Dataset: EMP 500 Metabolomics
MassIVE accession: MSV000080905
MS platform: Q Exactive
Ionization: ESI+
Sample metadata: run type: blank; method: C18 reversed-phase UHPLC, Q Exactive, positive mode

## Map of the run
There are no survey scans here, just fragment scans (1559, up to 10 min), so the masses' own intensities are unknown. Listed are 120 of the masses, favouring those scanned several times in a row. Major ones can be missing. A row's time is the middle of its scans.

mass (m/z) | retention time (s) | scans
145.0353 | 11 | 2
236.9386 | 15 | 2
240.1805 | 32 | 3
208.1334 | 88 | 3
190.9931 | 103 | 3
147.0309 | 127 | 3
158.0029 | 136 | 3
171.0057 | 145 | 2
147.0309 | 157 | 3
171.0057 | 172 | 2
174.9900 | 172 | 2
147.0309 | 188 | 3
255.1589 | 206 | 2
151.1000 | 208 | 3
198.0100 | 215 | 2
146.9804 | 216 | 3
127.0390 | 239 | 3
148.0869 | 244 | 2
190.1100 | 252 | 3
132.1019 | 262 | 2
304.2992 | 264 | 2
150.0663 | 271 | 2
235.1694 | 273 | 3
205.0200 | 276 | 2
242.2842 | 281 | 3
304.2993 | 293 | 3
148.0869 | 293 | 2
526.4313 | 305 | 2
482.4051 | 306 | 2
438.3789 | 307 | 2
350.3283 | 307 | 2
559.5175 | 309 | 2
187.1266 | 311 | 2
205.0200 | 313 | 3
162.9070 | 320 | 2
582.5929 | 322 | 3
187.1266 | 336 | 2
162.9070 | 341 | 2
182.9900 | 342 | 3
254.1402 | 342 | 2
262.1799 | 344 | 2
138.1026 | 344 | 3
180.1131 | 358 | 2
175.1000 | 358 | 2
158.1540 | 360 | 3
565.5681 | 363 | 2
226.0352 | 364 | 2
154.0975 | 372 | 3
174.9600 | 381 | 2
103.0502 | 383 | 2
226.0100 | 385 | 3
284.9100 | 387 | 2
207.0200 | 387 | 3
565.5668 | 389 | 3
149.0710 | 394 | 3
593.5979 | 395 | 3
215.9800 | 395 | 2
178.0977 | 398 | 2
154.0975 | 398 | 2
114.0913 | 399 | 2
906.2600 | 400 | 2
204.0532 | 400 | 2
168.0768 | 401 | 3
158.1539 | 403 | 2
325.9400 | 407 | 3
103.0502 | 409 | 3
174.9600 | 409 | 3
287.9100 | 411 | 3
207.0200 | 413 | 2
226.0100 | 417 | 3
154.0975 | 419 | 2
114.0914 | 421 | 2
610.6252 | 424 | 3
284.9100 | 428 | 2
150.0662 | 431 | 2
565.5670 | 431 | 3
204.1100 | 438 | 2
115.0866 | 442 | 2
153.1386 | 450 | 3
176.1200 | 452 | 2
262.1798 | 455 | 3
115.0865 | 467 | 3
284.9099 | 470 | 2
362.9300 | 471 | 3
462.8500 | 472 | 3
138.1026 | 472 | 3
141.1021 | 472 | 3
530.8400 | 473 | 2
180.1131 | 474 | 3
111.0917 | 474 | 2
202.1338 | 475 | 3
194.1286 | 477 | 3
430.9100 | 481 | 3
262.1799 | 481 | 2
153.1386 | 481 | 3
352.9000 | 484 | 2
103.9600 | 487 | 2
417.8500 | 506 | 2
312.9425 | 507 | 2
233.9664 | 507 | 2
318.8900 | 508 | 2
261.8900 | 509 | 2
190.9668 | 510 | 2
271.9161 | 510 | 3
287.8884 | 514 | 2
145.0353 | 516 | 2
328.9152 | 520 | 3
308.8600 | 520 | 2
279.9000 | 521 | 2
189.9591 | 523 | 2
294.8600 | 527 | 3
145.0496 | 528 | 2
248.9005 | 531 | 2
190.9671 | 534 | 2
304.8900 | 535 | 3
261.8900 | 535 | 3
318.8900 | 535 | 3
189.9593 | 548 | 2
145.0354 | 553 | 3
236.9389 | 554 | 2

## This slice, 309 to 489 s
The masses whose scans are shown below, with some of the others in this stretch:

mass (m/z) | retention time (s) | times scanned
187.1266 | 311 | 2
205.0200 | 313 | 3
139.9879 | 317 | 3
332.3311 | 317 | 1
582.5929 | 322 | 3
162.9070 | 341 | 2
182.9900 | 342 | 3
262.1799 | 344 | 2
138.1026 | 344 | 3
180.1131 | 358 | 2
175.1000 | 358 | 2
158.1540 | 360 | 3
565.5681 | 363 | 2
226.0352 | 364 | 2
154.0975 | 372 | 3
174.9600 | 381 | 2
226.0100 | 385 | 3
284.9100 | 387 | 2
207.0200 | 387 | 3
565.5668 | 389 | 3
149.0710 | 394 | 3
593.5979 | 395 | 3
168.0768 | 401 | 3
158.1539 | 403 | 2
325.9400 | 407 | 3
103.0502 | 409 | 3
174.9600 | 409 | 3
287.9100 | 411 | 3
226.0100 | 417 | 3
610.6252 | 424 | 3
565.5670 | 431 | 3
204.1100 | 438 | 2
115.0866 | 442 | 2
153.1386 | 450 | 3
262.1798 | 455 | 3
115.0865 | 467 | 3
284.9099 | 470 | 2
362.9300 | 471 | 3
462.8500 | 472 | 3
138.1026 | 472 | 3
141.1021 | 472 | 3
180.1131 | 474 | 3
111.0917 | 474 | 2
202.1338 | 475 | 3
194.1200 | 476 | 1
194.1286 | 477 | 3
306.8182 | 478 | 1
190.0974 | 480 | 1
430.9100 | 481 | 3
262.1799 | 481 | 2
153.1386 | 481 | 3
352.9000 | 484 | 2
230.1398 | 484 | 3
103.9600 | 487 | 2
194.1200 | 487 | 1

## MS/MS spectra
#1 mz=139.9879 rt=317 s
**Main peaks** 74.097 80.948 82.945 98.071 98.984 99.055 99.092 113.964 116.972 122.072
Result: Likely inorganic or metal-containing ion. This scan alone may not settle the call. (p = 0.78)

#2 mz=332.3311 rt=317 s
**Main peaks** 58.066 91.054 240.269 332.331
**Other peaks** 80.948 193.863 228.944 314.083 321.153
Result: Likely Benzyl-dimethyl-tetradecylammonium, CCCCCCCCCCCCCC[N+](C)(C)Cc1ccccc1 or a close isomer (C23H42N, [M]+). (p = 0.85). Class: Benzene and substituted derivatives.
Peaks:
58.066 C3H8N+
91.054 C7H7+
240.269 C16H34N+
332.331 C23H42N+ (precursor)

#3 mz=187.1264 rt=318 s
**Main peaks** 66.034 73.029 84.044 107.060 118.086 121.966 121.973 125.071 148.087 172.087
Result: Tentative composition C9H19N2S+. This scan alone may not settle the call. Much of the strong signal is not assigned to this ion.

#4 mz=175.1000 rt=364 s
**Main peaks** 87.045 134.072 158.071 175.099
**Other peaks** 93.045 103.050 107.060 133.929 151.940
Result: Unknown.

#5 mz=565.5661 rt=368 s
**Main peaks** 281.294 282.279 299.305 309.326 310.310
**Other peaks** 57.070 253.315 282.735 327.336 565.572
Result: Likely N-[2-(hexadecanoylamino)ethyl]octadecanamide, CCCCCCCCCCCCCCCCCC(=O)NCCNC(=O)CCCCCCCCCCCCCCC or a close isomer (C36H72N2O2, [M+H]+). (p = 0.73). Class: Fatty Acyls.
Peaks:
57.070 C4H9+
281.294 C18H37N2+
282.279 C18H36NO+
299.305 C18H39N2O+
309.326 C20H41N2+
310.310 C20H40NO+
327.336 C20H43N2O+
565.572 C36H73N2O2+ (precursor)

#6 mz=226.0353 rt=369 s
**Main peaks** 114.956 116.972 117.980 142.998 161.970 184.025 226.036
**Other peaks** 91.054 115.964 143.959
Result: Likely inorganic or metal-containing ion. This scan alone may not settle the call. (p = 0.78)

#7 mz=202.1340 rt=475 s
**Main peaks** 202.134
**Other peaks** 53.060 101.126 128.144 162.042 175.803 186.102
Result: The ion is C12H16N3+. This scan alone may not settle the call.

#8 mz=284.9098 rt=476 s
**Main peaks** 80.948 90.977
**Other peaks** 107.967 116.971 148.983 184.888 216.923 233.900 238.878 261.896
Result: Likely inorganic or metal-containing ion. (p = 0.80)

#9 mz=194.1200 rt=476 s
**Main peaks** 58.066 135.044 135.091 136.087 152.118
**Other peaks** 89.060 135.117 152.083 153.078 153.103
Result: Low-mass fragments fit 89.060 C4H9O2+, 58.066 C3H8N+.

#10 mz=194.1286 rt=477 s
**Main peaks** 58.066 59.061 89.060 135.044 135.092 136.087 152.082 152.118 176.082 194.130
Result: C10H16N3O+; most likely C10H15N3O as [M+H]+. No structure assigned. This scan alone may not settle the call. (p = 0.79).
Peaks:
58.066 C3H8N+
59.061 C2H7N2+
135.092 C8H11N2+
136.087 C7H10N3+
152.082 C7H10N3O+
152.118 C8H14N3+
194.130 C10H16N3O+ (precursor)

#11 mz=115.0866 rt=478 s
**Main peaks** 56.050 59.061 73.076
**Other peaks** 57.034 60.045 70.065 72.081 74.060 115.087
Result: C5H11N2O+; most likely C5H10N2O as [M+H]+. No structure assigned. (p = 0.90).
Peaks:
56.050 C3H6N+
59.061 C2H7N2+
60.045 C2H6NO+
73.076 C3H9N2+
74.060 C3H8NO+
115.087 C5H11N2O+ (precursor)
Ranked candidates for C5H10N2O [M+H]+:
N-(1-aminopropylidene)acetamide, CCC(N)=NC(C)=O: 0.10
N-ethanimidoyl-N-methylacetamide, CC(=N)N(C)C(C)=O: 0.05
other: 0.85

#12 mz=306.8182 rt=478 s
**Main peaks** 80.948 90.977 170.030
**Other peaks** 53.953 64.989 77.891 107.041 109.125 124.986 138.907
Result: Likely inorganic or metal-containing ion. (p = 0.80)

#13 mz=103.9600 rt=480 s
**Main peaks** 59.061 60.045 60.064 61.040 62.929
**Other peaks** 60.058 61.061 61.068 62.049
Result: No annotation.

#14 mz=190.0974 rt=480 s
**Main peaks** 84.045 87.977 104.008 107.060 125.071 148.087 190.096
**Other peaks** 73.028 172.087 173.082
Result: Tentative composition C10H12N3O+.

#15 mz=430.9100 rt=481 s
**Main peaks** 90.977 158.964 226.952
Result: Likely salt cluster ion. (p = 0.80)

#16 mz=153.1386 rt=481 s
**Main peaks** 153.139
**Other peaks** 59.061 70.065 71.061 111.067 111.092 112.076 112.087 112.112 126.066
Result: Tentative composition C9H17N2+.

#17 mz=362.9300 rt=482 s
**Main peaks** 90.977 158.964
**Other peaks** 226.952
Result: Likely salt cluster ion. (p = 0.97)

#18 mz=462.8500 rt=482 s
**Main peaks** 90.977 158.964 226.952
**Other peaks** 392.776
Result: Probably not a sample metabolite as such: salt cluster ion, C4H8O10Cl2Na6K+. (p = 0.87)

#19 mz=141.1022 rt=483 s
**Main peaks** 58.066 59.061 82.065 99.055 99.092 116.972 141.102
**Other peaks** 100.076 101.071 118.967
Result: C7H13N2O+; most likely C7H12N2O as [M+H]+. No structure assigned. (p = 0.82).
Peaks:
58.066 C3H8N+
59.061 C2H7N2+
82.065 C5H8N+
99.055 C4H7N2O+
99.092 C5H11N2+
100.076 C5H10NO+
101.071 C4H9N2O+
141.102 C7H13N2O+ (precursor)

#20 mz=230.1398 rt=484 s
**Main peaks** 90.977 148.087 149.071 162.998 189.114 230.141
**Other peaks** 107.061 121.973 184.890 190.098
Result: Tentative composition C12H16N5+. This scan alone may not settle the call.

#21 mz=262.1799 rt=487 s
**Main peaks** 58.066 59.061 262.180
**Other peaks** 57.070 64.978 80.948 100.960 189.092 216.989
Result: Tentative composition C16H24NO2+. This scan alone may not settle the call.

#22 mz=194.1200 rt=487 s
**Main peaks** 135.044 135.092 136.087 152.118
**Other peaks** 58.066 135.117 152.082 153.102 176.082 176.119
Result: Low-mass fragments fit 58.066 C3H8N+.

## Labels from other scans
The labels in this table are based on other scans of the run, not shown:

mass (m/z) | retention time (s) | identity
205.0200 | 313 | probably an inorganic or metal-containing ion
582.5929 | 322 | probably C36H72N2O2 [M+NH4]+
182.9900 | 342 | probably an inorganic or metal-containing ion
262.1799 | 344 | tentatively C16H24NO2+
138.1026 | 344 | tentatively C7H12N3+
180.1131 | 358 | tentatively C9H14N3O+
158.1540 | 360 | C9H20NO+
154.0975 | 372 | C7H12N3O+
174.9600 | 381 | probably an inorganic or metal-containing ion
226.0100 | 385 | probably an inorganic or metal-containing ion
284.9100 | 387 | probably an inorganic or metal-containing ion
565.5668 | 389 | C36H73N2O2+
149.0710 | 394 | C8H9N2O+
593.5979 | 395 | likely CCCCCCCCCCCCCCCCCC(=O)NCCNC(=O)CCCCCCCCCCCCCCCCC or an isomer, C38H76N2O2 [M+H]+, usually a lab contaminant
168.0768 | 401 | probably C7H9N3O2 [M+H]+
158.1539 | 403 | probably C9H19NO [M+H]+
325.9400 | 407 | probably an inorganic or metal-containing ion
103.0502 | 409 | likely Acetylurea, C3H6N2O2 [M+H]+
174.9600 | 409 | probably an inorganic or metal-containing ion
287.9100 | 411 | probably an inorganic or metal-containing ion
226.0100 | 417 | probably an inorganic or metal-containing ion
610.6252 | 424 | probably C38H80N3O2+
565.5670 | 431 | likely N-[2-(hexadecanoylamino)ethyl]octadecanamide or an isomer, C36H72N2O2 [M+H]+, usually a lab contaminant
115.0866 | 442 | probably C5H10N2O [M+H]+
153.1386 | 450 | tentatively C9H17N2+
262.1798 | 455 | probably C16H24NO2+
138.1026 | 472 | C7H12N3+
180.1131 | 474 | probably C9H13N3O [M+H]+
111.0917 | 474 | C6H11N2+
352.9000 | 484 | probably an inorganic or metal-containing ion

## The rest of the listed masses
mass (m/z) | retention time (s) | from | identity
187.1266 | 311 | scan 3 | tentatively C9H19N2S+ (the spectrum may be mixed)
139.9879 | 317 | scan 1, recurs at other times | probably an inorganic or metal-containing ion (perhaps background, or a peak's tail)
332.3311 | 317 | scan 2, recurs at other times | likely Benzyl-dimethyl-tetradecylammonium or an isomer, C23H42N [M]+, usually a lab contaminant (perhaps background, or a peak's tail)
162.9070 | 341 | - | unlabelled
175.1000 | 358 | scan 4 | unlabelled
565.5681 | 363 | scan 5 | likely N-[2-(hexadecanoylamino)ethyl]octadecanamide or an isomer, C36H72N2O2 [M+H]+, usually a lab contaminant
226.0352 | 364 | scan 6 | probably an inorganic or metal-containing ion
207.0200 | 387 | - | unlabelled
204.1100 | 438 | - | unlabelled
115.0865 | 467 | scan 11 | probably C5H10N2O [M+H]+
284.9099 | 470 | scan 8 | probably an inorganic or metal-containing ion
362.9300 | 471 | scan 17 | probably a salt cluster ion
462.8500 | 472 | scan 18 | probably a salt cluster ion
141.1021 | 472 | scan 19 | probably C7H12N2O [M+H]+
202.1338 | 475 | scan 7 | probably C12H16N3+
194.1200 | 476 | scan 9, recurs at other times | unlabelled (perhaps background, or a peak's tail)
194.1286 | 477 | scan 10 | probably C10H15N3O [M+H]+
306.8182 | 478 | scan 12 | probably an inorganic or metal-containing ion
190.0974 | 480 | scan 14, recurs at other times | tentatively C10H12N3O+ (perhaps background, or a peak's tail)
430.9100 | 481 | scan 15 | probably a salt cluster ion
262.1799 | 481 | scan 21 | tentatively C16H24NO2+
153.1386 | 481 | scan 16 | tentatively C9H17N2+
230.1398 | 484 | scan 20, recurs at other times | tentatively C12H16N5+ (perhaps background, or a peak's tail)
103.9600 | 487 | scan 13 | unlabelled
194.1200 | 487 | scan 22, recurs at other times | unlabelled (perhaps background, or a peak's tail)